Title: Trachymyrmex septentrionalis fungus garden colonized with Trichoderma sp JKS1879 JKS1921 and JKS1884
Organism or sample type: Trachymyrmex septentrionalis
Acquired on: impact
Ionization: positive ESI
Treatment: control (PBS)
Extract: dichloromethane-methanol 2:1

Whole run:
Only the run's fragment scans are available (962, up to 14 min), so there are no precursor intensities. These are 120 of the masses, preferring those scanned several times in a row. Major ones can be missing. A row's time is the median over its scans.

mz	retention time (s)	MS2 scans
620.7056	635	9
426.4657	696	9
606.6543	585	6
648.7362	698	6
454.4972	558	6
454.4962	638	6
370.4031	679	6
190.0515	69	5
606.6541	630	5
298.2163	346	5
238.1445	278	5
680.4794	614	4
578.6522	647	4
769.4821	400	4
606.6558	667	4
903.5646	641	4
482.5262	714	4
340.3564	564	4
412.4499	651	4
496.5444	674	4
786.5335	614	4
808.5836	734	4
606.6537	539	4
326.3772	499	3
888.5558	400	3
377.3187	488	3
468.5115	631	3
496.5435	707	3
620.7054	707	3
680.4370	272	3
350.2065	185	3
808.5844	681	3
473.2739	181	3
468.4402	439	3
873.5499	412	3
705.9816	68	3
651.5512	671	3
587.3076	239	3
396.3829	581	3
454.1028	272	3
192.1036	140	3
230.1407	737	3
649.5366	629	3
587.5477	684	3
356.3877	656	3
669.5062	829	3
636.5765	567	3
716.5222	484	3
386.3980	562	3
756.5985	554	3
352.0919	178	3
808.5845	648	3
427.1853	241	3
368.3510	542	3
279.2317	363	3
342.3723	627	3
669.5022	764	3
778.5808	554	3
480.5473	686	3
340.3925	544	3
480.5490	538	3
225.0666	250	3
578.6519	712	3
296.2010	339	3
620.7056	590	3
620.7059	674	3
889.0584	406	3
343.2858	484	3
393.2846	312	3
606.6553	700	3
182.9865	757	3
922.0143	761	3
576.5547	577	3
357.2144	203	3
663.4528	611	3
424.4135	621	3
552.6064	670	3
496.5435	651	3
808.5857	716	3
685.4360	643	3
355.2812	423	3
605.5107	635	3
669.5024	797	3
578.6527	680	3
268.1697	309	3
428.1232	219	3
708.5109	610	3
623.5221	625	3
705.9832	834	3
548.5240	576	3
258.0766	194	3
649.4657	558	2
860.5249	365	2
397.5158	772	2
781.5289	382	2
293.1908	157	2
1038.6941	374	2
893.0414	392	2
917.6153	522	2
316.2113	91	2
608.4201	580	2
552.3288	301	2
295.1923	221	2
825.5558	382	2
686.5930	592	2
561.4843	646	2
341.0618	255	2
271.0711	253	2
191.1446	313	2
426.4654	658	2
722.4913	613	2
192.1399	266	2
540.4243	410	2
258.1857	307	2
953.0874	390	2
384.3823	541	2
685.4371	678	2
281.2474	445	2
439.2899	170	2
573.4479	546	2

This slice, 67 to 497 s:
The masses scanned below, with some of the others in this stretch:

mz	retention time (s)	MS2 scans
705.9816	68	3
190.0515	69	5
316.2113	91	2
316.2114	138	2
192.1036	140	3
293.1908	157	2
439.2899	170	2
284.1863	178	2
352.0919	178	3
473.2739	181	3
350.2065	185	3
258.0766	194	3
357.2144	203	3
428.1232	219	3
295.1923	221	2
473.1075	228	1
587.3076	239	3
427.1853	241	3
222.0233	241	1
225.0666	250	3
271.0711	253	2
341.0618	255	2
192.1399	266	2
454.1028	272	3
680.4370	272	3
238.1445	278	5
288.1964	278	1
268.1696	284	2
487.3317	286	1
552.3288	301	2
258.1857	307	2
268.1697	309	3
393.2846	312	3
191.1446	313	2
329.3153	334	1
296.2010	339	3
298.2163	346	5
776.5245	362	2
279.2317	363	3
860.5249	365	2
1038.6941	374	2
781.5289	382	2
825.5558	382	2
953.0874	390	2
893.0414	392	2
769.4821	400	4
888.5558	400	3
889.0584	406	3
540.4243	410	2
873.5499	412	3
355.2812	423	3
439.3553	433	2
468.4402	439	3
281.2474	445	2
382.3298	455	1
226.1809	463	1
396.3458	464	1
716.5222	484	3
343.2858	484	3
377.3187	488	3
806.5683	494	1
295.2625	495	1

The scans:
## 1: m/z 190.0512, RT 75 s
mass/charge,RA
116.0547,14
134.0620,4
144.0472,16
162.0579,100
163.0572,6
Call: Ion formula probably C7H12NO3S+. This scan alone may not settle the call.

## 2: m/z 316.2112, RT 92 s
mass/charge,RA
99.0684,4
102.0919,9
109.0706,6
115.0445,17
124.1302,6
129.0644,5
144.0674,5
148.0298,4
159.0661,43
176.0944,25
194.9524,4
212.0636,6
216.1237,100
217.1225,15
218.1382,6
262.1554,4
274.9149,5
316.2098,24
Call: [M+H]+ of C16H29NO5; best candidate, uncertain: COC(=O)CCC(=O)OCCN1C(C)(C)CC(O)CC1(C)C.
Ranked candidates for C16H29NO5 [M+H]+: COC(=O)CCC(=O)OCCN1C(C)(C)CC(O)CC1(C)C, p=0.58 | something else, p=0.42
Peaks: 218.1382: C10H20NO4+ | 217.1225: C14H17O2+ | 216.1237: C10H18NO4+ | 159.0661: C7H11O4+ | 144.0674: C6H10NO3+ | 102.0919: C5H12NO+

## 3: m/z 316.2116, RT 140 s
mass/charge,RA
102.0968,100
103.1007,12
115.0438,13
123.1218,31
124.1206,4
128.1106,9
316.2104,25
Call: Ion formula probably C16H30NO5+. This scan alone may not settle the call. Much of the strong signal is not assigned to this ion.

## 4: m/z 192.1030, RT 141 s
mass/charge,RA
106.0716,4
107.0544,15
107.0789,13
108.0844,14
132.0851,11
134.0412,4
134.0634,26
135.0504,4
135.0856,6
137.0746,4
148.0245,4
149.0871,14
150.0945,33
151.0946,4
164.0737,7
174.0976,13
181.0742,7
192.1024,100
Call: Ion formula probably C11H14NO2+. This scan alone may not settle the call. Much of the strong signal is not assigned to this ion.

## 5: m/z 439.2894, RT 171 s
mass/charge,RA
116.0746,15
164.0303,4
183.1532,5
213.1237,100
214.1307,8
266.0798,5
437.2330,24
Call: Ion formula probably C22H39N4O5+.
Ranked candidates for C22H38N4O5 [M+H]+: CCC(C)C(N)C(=O)NC(CC(C)C)C(=O)N1CCCC1C(=O)N1CCCC1C(=O)O, p=0.12 | CCC(C)C(N)C(=O)NC(C(=O)N1CCCC1C(=O)N1CCCC1C(=O)O)C(C)CC (in silico), p=0.03 | CCC(C)C(NC(=O)C(N)CC(C)C)C(=O)N1CCCC1C(=O)N1CCCC1C(=O)O (in silico), p=0.03 | something else, p=0.82
Peaks: 213.1237: C10H17N2O3+ | 164.0303: C3H6N3O5+

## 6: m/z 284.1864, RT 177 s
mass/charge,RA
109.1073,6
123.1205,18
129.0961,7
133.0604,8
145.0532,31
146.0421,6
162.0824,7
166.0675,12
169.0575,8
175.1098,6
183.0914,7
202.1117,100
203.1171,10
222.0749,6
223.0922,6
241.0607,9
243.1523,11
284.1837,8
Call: Ion formula probably C15H26NO4+. This scan alone may not settle the call. Much of the strong signal is not assigned to this ion.

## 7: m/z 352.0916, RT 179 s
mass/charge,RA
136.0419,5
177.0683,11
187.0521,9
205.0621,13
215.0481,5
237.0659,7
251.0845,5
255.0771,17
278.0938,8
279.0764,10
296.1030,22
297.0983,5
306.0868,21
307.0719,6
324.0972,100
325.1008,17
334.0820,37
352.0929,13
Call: Likely formula C18H13N3O5 ([M+H]+, ion C18H14N3O5+).
Peaks: 352.0929: precursor | 334.0820: C18H12N3O4+ | 324.0972: C17H14N3O4+ | 307.0719: C17H11N2O4+ | 306.0868: C17H12N3O3+ | 296.1030: C16H14N3O3+ | 279.0764: C16H11N2O3+ | 278.0938: C16H12N3O2+ | 255.0771: C14H11N2O3+ | 251.0845: C15H11N2O2+ | 237.0659: C14H9N2O2+ | 205.0621: C10H9N2O3+ | 187.0521: C10H7N2O2+

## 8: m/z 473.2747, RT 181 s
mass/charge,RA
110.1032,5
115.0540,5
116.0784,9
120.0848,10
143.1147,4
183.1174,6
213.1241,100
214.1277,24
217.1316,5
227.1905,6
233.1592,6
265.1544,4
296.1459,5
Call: Likely formula C25H36N4O5 ([M+H]+, ion C25H37N4O5+).
Ranked candidates for C25H36N4O5 [M+H]+: Ile-Phe-Pro-Pro, CCC(C)C(N)C(=O)NC(Cc1ccccc1)C(=O)N1CCCC1C(=O)N1CCCC1C(=O)O, p=0.11 | CCC(C)C(NC(=O)C(N)Cc1ccccc1)C(=O)N1CCCC1C(=O)N1CCCC1C(=O)O (in silico), p=0.11 | CC(C)CC(NC(=O)C(N)Cc1ccccc1)C(=O)N1CCCC1C(=O)N1CCCC1C(=O)O (in silico), p=0.09 | something else, p=0.69
Peaks: 296.1459: C22H18N+ | 265.1544: C14H21N2O3+ | 217.1316: C8H17N4O3+ | 213.1241: C10H17N2O3+ | 183.1174: C14H15+ | 115.0540: C9H7+

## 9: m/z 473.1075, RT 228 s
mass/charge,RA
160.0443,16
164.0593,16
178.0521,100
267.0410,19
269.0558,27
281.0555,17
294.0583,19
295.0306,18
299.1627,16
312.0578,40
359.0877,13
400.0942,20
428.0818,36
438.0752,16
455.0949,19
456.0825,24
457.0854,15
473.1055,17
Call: Neutral losses: NH3 to 456.0825, H2O + NH3 to 438.0752. Ranked ion formulas (unconfirmed): C24H17N4O7+ 0.39. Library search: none.

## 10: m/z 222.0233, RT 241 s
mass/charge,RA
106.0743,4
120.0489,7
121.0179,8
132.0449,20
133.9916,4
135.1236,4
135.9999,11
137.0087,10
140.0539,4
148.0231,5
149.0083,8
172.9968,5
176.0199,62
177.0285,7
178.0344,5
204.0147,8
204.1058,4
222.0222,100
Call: Ion formula probably C10H8NO3S+. This scan alone may not settle the call.

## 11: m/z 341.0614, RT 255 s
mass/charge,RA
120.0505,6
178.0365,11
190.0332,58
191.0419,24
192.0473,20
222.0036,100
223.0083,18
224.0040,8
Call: Likely formula C14H16N2O4S2 ([M+H]+, ion C14H17N2O4S2+).
Peaks: 224.0040: C9H6NO4S+ | 192.0473: C10H10NOS+ | 191.0419: C10H9NOS+• | 190.0332: C10H8NOS+ | 178.0365: C6H12NOS2+

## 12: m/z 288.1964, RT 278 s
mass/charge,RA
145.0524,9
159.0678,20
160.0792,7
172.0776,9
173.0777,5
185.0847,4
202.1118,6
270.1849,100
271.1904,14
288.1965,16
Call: Ranked ion formulas (unconfirmed): C18H26NO2+ 0.91. The first would be C18H25NO2 as [M+H]+. Under C18H26NO2+: fragment formulas: 270.1849 C18H24NO+, 172.0776 C11H10NO+. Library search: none.

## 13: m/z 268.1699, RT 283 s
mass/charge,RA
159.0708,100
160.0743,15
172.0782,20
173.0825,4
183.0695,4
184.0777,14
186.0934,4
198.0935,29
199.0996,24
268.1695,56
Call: Ion formula probably C18H22NO+. This ion alone may not settle the call.

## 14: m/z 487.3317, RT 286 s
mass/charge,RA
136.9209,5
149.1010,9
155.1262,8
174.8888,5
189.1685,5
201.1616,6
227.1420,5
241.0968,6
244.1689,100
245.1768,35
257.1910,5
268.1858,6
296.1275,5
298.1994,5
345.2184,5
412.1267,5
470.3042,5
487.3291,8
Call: Ion formula probably C32H43N2O2+. This ion alone may not settle the call.

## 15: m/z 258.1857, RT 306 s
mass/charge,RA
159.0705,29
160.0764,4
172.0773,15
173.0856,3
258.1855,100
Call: The ion is C17H24NO+.

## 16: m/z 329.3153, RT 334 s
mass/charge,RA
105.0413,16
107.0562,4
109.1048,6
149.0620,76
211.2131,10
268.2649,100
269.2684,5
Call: Ion formula probably C19H41N2O2+. This spectrum alone may not be enough to confirm it.
Ranked candidates for C19H40N2O2 [M+H]+: N,N-dimethyl-3-(tetradecanoylamino)propan-1-amine oxide, CCCCCCCCCCCCCC(=O)NCCC[N+](C)(C)[O-], p=0.21 | something else, p=0.79
Peaks: 268.2649: C17H34NO+

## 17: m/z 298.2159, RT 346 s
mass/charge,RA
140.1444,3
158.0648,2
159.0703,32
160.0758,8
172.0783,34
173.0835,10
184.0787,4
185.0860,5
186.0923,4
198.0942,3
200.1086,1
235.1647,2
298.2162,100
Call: The ion is C20H28NO+. This scan alone may not settle the call.

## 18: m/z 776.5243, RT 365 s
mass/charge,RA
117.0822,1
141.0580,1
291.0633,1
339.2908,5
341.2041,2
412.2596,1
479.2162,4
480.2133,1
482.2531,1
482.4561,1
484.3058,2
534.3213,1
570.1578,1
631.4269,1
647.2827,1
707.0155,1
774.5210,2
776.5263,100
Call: Ion formula probably C38H71N7NaO8+. This ion alone may not settle the call.
Peaks: 479.2162: C20H32N4NaO8+ | 141.0580: C10H7N+•

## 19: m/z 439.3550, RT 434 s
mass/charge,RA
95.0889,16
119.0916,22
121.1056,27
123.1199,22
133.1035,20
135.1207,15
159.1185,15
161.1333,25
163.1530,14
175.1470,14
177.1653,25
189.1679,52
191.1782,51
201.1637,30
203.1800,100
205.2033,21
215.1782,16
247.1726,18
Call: The ion is C30H47O2+.

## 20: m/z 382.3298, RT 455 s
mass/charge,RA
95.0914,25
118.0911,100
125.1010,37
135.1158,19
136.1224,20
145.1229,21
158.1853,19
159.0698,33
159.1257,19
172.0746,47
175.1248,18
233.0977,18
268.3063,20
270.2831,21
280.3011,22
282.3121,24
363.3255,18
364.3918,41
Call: Ion formula probably C23H44NO3+. This scan alone may not settle the call.

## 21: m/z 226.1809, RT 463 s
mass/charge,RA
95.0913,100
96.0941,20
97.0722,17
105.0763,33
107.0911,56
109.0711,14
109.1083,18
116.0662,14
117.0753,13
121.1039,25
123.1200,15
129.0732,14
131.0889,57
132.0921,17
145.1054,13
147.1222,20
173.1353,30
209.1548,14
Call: Ion formula probably C13H24NO2+. Much of the strong signal is not assigned to this ion.

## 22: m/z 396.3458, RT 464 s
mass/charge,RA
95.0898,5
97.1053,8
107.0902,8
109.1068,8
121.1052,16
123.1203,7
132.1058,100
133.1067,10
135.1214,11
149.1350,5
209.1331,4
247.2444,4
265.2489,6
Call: The ion is C24H46NO3+. Much of the strong signal is not assigned to this ion.

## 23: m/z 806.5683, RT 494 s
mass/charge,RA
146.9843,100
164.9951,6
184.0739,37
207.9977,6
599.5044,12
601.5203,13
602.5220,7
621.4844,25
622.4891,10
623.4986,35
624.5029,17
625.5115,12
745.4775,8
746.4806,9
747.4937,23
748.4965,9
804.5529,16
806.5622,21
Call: A weak lead: PC 38:6, C46H80NO8P, [M+H]+. This scan alone may not settle the call.
Peaks: 621.4844: C34H70O7P+ | 601.5203: C39H69O4+ | 599.5044: C39H67O4+ | 184.0739: C5H15NO4P+ | 164.9951: C4H6O5P+ | 146.9843: C4H4O4P+

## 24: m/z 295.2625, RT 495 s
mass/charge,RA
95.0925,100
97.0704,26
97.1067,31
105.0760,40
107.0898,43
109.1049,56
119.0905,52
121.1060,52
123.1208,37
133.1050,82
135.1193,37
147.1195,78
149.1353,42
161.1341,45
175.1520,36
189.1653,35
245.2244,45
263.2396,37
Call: Ion formula probably C19H35O2+. Much of the strong signal is not assigned to this ion.

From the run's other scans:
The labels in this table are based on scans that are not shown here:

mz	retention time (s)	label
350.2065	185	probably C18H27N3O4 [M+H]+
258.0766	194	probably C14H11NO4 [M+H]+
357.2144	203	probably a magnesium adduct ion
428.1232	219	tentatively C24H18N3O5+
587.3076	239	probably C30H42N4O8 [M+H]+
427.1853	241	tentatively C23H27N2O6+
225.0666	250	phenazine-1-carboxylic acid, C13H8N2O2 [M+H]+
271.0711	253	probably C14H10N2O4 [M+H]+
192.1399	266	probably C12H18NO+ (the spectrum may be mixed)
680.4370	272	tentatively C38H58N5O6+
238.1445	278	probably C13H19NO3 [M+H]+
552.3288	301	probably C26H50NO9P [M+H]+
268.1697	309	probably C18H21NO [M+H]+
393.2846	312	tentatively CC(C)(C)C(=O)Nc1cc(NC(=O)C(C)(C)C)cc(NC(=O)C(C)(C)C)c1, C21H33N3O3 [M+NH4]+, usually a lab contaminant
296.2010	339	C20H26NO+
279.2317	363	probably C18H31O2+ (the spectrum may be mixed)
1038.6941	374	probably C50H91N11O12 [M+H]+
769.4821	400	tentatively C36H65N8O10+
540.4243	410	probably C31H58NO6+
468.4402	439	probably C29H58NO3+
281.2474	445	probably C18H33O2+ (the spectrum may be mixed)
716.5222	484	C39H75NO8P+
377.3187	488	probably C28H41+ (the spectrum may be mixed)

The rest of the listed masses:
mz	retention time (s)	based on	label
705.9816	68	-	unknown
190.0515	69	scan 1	tentatively C7H12NO3S+
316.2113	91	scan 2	tentatively COC(=O)CCC(=O)OCCN1C(C)(C)CC(O)CC1(C)C, C16H29NO5 [M+H]+, usually a lab contaminant
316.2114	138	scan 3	tentatively C16H30NO5+ (the spectrum may be mixed)
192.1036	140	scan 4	tentatively C11H14NO2+ (the spectrum may be mixed)
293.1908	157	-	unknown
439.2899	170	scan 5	tentatively C22H39N4O5+
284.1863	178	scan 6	tentatively C15H26NO4+ (the spectrum may be mixed)
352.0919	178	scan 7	probably C18H13N3O5 [M+H]+
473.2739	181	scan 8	probably C25H36N4O5 [M+H]+
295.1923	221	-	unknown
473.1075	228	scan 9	unknown
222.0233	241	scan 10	tentatively C10H8NO3S+
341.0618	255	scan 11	probably C14H16N2O4S2 [M+H]+
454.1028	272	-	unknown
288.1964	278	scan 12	unknown
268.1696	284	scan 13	tentatively C18H22NO+
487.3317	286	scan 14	tentatively C32H43N2O2+
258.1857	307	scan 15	probably C17H24NO+
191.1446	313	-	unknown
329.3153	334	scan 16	tentatively C19H41N2O2+
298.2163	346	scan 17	probably C20H28NO+
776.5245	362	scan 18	tentatively C38H71N7NaO8+
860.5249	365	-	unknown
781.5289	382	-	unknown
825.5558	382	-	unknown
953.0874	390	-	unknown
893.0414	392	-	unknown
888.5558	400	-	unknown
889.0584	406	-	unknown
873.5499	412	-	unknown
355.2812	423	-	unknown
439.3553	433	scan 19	probably C30H47O2+
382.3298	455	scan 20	tentatively C23H44NO3+
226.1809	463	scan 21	tentatively C13H24NO2+ (the spectrum may be mixed)
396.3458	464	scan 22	probably C24H46NO3+ (the spectrum may be mixed)
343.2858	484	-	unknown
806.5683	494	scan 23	tentatively PC 38:6, C46H80NO8P [M+H]+
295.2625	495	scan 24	tentatively C19H35O2+ (the spectrum may be mixed)